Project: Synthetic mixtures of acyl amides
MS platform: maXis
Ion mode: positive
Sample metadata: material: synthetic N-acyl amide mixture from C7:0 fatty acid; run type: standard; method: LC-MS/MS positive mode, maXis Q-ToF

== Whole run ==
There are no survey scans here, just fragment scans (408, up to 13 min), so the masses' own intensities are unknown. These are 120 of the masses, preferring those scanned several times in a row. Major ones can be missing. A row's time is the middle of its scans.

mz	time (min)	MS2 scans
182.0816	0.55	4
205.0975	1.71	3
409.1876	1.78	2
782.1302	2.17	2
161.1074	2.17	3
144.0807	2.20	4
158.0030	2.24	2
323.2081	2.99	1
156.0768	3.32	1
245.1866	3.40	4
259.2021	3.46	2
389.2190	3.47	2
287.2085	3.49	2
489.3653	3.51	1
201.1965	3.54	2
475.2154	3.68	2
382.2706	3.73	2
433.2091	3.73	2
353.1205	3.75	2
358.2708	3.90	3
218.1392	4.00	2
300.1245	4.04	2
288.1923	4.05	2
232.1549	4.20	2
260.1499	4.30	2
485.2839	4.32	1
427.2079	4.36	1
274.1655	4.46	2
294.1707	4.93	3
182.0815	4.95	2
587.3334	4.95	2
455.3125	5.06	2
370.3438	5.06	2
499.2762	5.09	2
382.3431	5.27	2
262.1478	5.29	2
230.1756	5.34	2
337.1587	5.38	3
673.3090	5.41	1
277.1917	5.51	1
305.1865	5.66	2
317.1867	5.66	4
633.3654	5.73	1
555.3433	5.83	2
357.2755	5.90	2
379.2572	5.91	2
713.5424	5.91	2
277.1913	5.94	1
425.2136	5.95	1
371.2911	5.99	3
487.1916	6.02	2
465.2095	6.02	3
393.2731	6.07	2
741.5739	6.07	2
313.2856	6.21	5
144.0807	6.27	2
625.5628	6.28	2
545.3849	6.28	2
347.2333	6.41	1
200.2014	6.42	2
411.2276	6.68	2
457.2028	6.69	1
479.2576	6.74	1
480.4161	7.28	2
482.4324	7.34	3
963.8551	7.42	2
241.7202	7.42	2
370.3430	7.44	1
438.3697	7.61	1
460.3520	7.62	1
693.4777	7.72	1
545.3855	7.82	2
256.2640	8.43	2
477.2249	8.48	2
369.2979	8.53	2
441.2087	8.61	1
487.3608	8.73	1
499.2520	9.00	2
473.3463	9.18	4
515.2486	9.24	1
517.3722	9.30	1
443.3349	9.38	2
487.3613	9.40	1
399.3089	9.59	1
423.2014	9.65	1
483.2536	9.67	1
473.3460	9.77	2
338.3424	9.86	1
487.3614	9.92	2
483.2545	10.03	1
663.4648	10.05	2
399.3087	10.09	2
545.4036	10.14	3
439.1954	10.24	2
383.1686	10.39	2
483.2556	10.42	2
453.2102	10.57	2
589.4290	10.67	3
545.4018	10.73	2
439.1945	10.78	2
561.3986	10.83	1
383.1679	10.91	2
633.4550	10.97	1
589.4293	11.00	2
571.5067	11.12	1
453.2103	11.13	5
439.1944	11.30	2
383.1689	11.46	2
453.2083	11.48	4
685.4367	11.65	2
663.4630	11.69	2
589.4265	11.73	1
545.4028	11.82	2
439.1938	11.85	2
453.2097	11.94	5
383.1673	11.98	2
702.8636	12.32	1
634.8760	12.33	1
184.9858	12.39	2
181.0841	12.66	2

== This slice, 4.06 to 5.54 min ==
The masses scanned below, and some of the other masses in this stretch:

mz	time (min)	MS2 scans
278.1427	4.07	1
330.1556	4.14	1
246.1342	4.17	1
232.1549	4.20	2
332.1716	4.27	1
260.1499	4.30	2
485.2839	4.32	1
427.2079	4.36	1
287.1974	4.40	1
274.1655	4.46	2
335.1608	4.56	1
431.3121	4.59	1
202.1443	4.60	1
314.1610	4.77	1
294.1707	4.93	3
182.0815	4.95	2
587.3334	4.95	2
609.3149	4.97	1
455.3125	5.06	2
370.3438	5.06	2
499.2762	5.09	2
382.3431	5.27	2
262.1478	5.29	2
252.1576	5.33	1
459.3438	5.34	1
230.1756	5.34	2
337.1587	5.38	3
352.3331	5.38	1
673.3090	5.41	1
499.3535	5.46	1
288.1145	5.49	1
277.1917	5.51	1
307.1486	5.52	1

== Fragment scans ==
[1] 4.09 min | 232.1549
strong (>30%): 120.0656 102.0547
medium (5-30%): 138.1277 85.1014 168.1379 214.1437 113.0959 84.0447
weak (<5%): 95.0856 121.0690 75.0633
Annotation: Ion formula C11H22NO4+; adduct and structure open. Estimated probability 1.00. Class: Carboxylic acids and derivatives.
Fragment ions:
  214.1437 C11H20NO3+ (H2O lost)
  168.1379 C10H18NO+ (CH2O2 + H2O lost)
  138.1277 C9H16N+ (C2H6O4 lost)
  120.0656 C4H10NO3+ (C7H12O lost)
  113.0959 C7H13O+ (C4H9NO3 lost)
  102.0547 C4H8NO2+ (C7H14O2 lost)
  95.0856 C7H11+ (C4H11NO4 lost)
  85.1014 C6H13+ (C5H9NO4 lost)
  84.0447 C4H6NO+ (C7H16O3 lost)

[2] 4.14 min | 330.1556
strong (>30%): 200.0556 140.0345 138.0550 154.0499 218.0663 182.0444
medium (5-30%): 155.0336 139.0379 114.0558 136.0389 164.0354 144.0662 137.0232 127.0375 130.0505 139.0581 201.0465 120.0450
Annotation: Ion C15H24NO7+, likely [M+H]+ of C15H23NO7; structure open. Estimated probability 0.77.
Candidates for C15H23NO7 [M+H]+, with the chance of each:
  CCC(CC)OC1OC(C(=O)O)=CC(OC(C)=O)C1NC(C)=O, p=34%
  CCC(CC)OC1OC2C(=O)OC(C1NC(C)=O)C2OC(C)=O, p=12%
  triethyl 3-ethyl-5-oxopyrrolidine-2,2,4-tricarboxylate, CCOC(=O)C1C(=O)NC(C(=O)OCC)(C(=O)OCC)C1CC, p=5%
  none of these, p=49%
Fragment ions:
  218.0663 C8H12NO6+ (C7H12O lost)
  200.0556 C8H10NO5+ (C7H14O2 lost)
  182.0444 C8H8NO4+ (C7H16O3 lost)
  155.0336 C7H7O4+ (C8H17NO3 lost)
  154.0499 C7H8NO3+ (C8H16O4 lost)
  144.0662 C6H10NO3+ (C9H14O4 lost)
  140.0345 C6H6NO3+ (C9H18O4 lost)
  138.0550 C7H8NO2+ (C8H16O5 lost)
  137.0232 C7H5O3+ (C8H19NO4 lost)
  136.0389 C7H6NO2+ (C8H18O5 lost)
  130.0505 C5H8NO3+
  120.0450 C7H6NO+
  114.0558 C5H8NO2+

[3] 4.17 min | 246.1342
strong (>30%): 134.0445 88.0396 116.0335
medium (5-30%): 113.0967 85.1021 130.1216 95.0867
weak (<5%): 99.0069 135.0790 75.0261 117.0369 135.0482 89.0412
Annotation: Ion C11H20NO5+, likely [M+H]+ of C11H19NO5; structure open. Estimated probability 0.99. Class: Carboxylic acids and derivatives.
Fragment ions:
  134.0445 C4H8NO4+ (C7H12O lost)
  116.0335 C4H6NO3+ (C7H14O2 lost)
  113.0967 C7H13O+ (C4H7NO4 lost)
  99.0069 C4H3O3+ (C7H17NO2 lost)
  88.0396 C3H6NO2+ (C8H14O3 lost)
  85.1021 C6H13+ (C5H7NO5 lost)

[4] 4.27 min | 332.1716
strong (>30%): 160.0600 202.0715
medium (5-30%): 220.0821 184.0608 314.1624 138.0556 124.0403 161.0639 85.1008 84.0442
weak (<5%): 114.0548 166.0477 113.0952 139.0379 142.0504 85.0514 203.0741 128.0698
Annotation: Fragments with one fitting formula: 85.1008 C6H13+, 84.0442 C4H6NO+. Formula: undetermined. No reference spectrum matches.

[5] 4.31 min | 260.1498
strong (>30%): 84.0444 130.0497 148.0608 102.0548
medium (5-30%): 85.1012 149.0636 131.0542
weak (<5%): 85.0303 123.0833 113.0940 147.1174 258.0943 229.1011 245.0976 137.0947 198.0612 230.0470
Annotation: Ion C12H22NO5+, likely [M+H]+ of C12H21NO5; structure open. Estimated probability 0.96. Class: Carboxylic acids and derivatives.
Candidates for C12H21NO5 [M+H]+, with the chance of each:
  CC(C)CCCC(=O)NC(CCC(=O)O)C(=O)O (in silico), p=13%
  Glu-C7:0, CCCCCCC(=O)NC(CCC(=O)O)C(=O)O (in silico), p=4%
  CCC(C)CCC(=O)NC(CCC(=O)O)C(=O)O (in silico), p=3%
  none of these, p=80%
Fragment ions:
  148.0608 C5H10NO4+ (C7H12O lost)
  130.0497 C5H8NO3+ (C7H14O2 lost)
  102.0548 C4H8NO2+ (C8H14O3 lost)
  85.1012 C6H13+ (C6H9NO5 lost)
  84.0444 C4H6NO+ (C8H16O4 lost)

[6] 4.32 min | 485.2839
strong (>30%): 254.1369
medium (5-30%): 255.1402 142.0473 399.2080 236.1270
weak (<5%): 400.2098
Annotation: Ion C22H42N2NaO8+, likely [2M+Na]+ of C11H21NO4; structure open. Estimated probability 0.92. Class: Carboxylic acids and derivatives. Another ion of the same compound would help confirm this.
Fragment ions:
  254.1369 C11H21NNaO4+
  142.0473 C4H9NNaO3+

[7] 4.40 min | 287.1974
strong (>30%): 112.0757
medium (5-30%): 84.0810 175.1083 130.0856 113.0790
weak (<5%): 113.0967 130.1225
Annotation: Ion C14H27N2O4+, likely [M+H]+ of C14H26N2O4; structure open. Estimated probability 0.89.
Fragment ions:
  175.1083 C7H15N2O3+ (C7H12O lost)
  130.0856 C6H12NO2+ (C8H15NO2 lost)
  112.0757 C6H10NO+ (C8H17NO3 lost)
  84.0810 C5H10N+

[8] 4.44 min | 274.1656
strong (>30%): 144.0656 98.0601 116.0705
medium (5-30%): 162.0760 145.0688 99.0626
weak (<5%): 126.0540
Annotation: Ion C13H24NO5+, likely [M+H]+ of C13H23NO5; structure open. Estimated probability 1.00. Class: Carboxylic acids and derivatives.
Candidates for C13H23NO5 [M+H]+, with the chance of each:
  aminoadipic-acid-C7:0, CCCCCCC(=O)NC(CCCC(=O)O)C(=O)O (in silico), p=11%
  none of these, p=89%
Fragment ions:
  162.0760 C6H12NO4+ (C7H12O lost)
  144.0656 C6H10NO3+ (C7H14O2 lost)
  116.0705 C5H10NO2+ (C8H14O3 lost)
  98.0601 C5H8NO+ (C8H16O4 lost)

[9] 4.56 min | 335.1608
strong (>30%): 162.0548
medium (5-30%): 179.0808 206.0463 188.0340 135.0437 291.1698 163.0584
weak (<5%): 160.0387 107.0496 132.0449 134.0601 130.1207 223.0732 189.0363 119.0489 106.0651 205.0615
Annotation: Ion C17H23N2O5+, likely [M+H]+ of C17H22N2O5; structure open. Estimated probability 0.76.
Fragment ions:
  291.1698 C16H23N2O3+ (CO2 lost)
  188.0340 C10H6NO3+ (C7H17NO2 lost)
  179.0808 C9H11N2O2+ (C8H12O3 lost)
  162.0548 C9H8NO2+ (C8H15NO3 lost)
  160.0387 C9H6NO2+ (C8H17NO3 lost)
  135.0437 C8H7O2+
  134.0601 C8H8NO+
  132.0449 C8H6NO+
  107.0496 C7H7O+

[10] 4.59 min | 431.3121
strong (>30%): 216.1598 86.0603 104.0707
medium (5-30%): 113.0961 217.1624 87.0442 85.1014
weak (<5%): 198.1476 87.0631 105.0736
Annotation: Ion formula C22H43N2O6+; adduct and structure open. Estimated probability 0.98. Class: Carboxylic acids and derivatives.
Fragment ions:
  216.1598 C11H22NO3+
  113.0961 C7H13O+
  104.0707 C4H10NO2+
  87.0442 C4H7O2+
  86.0603 C4H8NO+
  85.1014 C6H13+

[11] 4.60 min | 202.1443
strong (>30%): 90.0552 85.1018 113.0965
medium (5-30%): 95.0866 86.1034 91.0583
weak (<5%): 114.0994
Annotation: Ion C10H20NO3+, likely [M+H]+ of C10H19NO3; structure open. Estimated probability 1.00. Class: Carboxylic acids and derivatives.
Candidates for C10H19NO3 [M+H]+, with the chance of each:
  2-(heptanoylamino)propanoic acid, CCCCCCC(=O)NC(C)C(=O)O (in silico), p=10%
  none of these, p=90%
Fragment ions:
  113.0965 C7H13O+ (C3H7NO2 lost)
  95.0866 C7H11+ (C3H9NO3 lost)
  90.0552 C3H8NO2+ (C7H12O lost)
  85.1018 C6H13+ (C4H7NO3 lost)

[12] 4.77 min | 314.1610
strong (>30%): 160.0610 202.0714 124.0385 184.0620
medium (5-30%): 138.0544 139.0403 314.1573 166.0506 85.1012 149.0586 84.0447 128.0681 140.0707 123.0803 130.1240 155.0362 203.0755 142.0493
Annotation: Fragments with one fitting formula: 160.0610 C6H10NO4+, 140.0707 C7H10NO2+, 123.0803 C8H11O+, 85.1012 C6H13+, 84.0447 C4H6NO+. Formula: undetermined. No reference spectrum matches.

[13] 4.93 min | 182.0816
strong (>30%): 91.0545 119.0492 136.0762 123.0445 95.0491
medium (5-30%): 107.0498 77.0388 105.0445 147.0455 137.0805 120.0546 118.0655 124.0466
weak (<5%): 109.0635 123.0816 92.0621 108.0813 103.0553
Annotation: [M+H]+ of Tyrosine (C9H11NO3); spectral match. NC(Cc1ccc(O)cc1)C(=O)O. (Carboxylic acids and derivatives).
Fragment ions:
  136.0762 C8H10NO+ tyrosine immonium
  119.0492 C8H7O+ (CH5NO2 lost)
  118.0655 C8H8N+ (CH2O2 + H2O lost)
  107.0498 C7H7O+ hydroxybenzyl
  95.0491 C6H7O+ from *c1ccc(O)cc1
  91.0545 C7H7+ benzyl/tropylium
  77.0388 C6H5+ phenyl

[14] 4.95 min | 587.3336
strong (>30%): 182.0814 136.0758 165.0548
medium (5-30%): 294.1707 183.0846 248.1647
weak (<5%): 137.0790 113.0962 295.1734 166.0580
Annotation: Ion formula C32H47N2O8+; adduct and structure open. Estimated probability 0.99. Class: Carboxylic acids and derivatives.
Fragment ions:
  294.1707 C16H24NO4+
  248.1647 C15H22NO2+
  182.0814 C9H12NO3+
  165.0548 C9H9O3+
  136.0758 C8H10NO+

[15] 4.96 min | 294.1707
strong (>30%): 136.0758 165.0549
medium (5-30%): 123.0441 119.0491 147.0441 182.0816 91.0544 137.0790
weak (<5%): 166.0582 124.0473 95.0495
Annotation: Ion formula C16H24NO4+; adduct and structure open. Estimated probability 1.00. Class: Carboxylic acids and derivatives.
Fragment ions:
  182.0816 C9H12NO3+ (C7H12O lost)
  165.0549 C9H9O3+ (C7H15NO lost)
  147.0441 C9H7O2+ (C7H17NO2 lost)
  136.0758 C8H10NO+ (C8H14O3 lost)
  119.0491 C8H7O+ (C8H17NO3 lost)
  91.0544 C7H7+

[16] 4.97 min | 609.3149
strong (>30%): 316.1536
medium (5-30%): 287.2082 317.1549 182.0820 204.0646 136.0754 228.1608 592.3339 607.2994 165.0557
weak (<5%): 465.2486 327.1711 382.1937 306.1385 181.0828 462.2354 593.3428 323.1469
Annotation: Ion formula C32H46N2NaO8+; adduct and structure open. Another ion of the same compound would help confirm this. Estimated probability 0.95.
Fragment ions:
  465.2486 C25H37O8+ (C7H9N2Na lost)
  327.1711 C19H23N2O3+
  316.1536 C18H22NO4+
  182.0820 C9H12NO3+
  136.0754 C8H10NO+

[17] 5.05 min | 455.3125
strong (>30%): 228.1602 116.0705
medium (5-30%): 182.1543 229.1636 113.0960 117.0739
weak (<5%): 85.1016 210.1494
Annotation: Ion formula C24H43N2O6+; adduct and structure open. Estimated probability 0.99. Class: Carboxylic acids and derivatives.
Fragment ions:
  228.1602 C12H22NO3+
  182.1543 C11H20NO+
  116.0705 C5H10NO2+
  113.0960 C7H13O+

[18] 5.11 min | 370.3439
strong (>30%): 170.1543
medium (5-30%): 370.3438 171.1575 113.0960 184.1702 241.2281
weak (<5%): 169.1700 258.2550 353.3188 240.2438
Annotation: Ion C21H44N3O2+, likely [M+H]+ of C21H43N3O2; structure open. Estimated probability 0.99.
Candidates for C21H43N3O2 [M+H]+, with the chance of each:
  CCCCCCC(=O)NCCCCNCCCNC(=O)CCCCCC (in silico), p=14%
  none of these, p=86%
Fragment ions:
  370.3438 C21H44N3O2+ (precursor)
  241.2281 C14H29N2O+ (C7H15NO lost)
  184.1702 C11H22NO+ (C10H22N2O lost)
  170.1543 C10H20NO+
  169.1700 C10H21N2+
  113.0960 C7H13O+

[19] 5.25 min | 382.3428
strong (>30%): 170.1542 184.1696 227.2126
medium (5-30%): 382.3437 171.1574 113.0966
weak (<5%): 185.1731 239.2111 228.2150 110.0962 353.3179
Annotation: Fragments with one fitting formula: 170.1542 C10H20NO+, 113.0966 C7H13O+. Formula: undetermined. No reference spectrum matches.

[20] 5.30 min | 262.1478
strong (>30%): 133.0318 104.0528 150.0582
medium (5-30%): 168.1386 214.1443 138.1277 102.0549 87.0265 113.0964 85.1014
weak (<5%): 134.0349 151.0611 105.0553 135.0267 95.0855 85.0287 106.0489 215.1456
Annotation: Ion C12H24NO3S+, likely [M+H]+ of C12H23NO3S; structure open. Estimated probability 1.00. Class: Carboxylic acids and derivatives.
Fragment ions:
  214.1443 C11H20NO3+ (CH4S lost)
  168.1386 C10H18NO+ (C2H6O2S lost)
  150.0582 C5H12NO2S+ (C7H12O lost)
  138.1277 C9H16N+ (C3H8O3S lost)
  133.0318 C5H9O2S+ (C7H15NO lost)
  113.0964 C7H13O+ (C5H11NO2S lost)
  104.0528 C4H10NS+ (C8H14O3 lost)
  102.0549 C4H8NO2+ (C8H16OS lost)
  87.0265 C4H7S+ (C8H17NO3 lost)
  85.1014 C6H13+ (C6H11NO3S lost)

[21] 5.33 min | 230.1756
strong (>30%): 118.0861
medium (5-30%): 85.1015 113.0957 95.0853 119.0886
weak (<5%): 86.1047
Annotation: Ion formula C12H24NO3+; adduct and structure open. Estimated probability 1.00. Class: Carboxylic acids and derivatives.
Fragment ions:
  118.0861 C5H12NO2+ (C7H12O lost)
  113.0957 C7H13O+ (C5H11NO2 lost)
  95.0853 C7H11+ (C5H13NO3 lost)
  85.1015 C6H13+ (C6H11NO3 lost)

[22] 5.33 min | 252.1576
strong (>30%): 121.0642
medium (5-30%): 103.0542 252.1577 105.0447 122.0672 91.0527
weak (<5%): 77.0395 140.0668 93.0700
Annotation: Ion C12H23NNaO3+, likely [M+Na]+ of C12H23NO3; structure open. Estimated probability 0.91. Class: Carboxylic acids and derivatives. Another ion of the same compound would help confirm this.
Fragment ions:
  252.1577 C12H23NNaO3+ (precursor)
  121.0642 C8H9O+
  103.0542 C8H7+
  93.0700 C7H9+
  77.0395 C6H5+

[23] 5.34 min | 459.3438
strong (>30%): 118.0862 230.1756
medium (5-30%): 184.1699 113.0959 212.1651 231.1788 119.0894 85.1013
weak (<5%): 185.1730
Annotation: Comes out with scan 22, and the two masses fit one molecule, C12H23NO3, as [M+Na]+ there and [2M+H]+ here. The ion is then C24H47N2O6+.
Fragment ions:
  230.1756 C12H24NO3+
  212.1651 C12H22NO2+
  184.1699 C11H22NO+
  118.0862 C5H12NO2+
  113.0959 C7H13O+
  85.1013 C6H13+

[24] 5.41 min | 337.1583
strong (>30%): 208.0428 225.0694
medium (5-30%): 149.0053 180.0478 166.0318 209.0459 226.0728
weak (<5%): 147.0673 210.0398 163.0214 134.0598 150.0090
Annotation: Candidate ion formulas, none certain: C17H25N2O3S+, score 0.13. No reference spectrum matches.

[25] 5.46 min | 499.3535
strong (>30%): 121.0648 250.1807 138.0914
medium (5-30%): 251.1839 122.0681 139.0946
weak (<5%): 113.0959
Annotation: Possibly a dimer of the ion at 250.1807. Candidate ion formulas, none certain: C30H47N2O4+, score 0.51. Top candidate: [M+H]+ of C30H46N2O4. If C30H47N2O4+: peaks explained: 250.1807 C15H24NO2+, 138.0914 C8H12NO+, 121.0648 C8H9O+, 113.0959 C7H13O+. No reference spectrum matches.

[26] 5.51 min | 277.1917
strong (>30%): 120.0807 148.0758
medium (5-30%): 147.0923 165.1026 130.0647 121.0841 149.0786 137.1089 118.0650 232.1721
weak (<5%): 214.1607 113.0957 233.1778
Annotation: Ion C16H25N2O2+, likely [M+H]+ of C16H24N2O2; structure open. Estimated probability 0.96.
Fragment ions:
  165.1026 C9H13N2O+ (C7H12O lost)
  148.0758 C9H10NO+ (C7H15NO lost)
  147.0923 C9H11N2+ (C7H14O2 lost)
  130.0647 C9H8N+ (C7H17NO2 lost)
  120.0807 C8H10N+ (C8H15NO2 lost)
  118.0650 C8H8N+ (C8H17NO2 lost)

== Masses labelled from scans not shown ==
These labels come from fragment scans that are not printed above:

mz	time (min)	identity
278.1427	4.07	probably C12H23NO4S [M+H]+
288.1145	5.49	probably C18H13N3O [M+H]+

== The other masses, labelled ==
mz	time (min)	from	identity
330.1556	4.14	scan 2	probably C15H23NO7 [M+H]+
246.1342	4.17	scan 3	probably C11H19NO5 [M+H]+
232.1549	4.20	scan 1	C11H22NO4+
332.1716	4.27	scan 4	unknown
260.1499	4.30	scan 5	probably C12H21NO5 [M+H]+
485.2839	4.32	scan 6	probably C11H21NO4 [2M+Na]+
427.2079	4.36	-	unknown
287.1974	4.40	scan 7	probably C14H26N2O4 [M+H]+
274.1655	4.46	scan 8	probably C13H23NO5 [M+H]+
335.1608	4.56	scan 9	probably C17H22N2O5 [M+H]+
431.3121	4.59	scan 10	C22H43N2O6+
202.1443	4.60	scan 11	probably C10H19NO3 [M+H]+
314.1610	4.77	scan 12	unknown
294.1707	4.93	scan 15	C16H24NO4+
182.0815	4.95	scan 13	putatively Tyrosine, C9H11NO3 [M+H]+
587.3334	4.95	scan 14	C32H47N2O8+
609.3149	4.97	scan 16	probably C32H46N2NaO8+
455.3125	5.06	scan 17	C24H43N2O6+
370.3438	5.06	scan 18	probably C21H43N3O2 [M+H]+
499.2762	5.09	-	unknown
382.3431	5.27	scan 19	unknown
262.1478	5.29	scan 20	probably C12H23NO3S [M+H]+
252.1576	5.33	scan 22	probably C12H23NO3 [M+Na]+
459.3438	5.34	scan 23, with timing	probably [2M+H]+ of the molecule that gives 252.1576 (C12H23NO3)
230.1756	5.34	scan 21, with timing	probably [M+H]+ of the molecule that gives 252.1576 (C12H23NO3)
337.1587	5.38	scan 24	unknown
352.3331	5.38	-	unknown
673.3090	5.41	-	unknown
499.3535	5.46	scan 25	unknown
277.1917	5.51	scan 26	probably C16H24N2O2 [M+H]+
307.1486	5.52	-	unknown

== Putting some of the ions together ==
- At 5.33 min, 3 masses probably come from one molecule, C12H23NO3: 252.1576 [M+Na]+, 230.1756 [M+H]+ and 459.3438 [2M+H]+.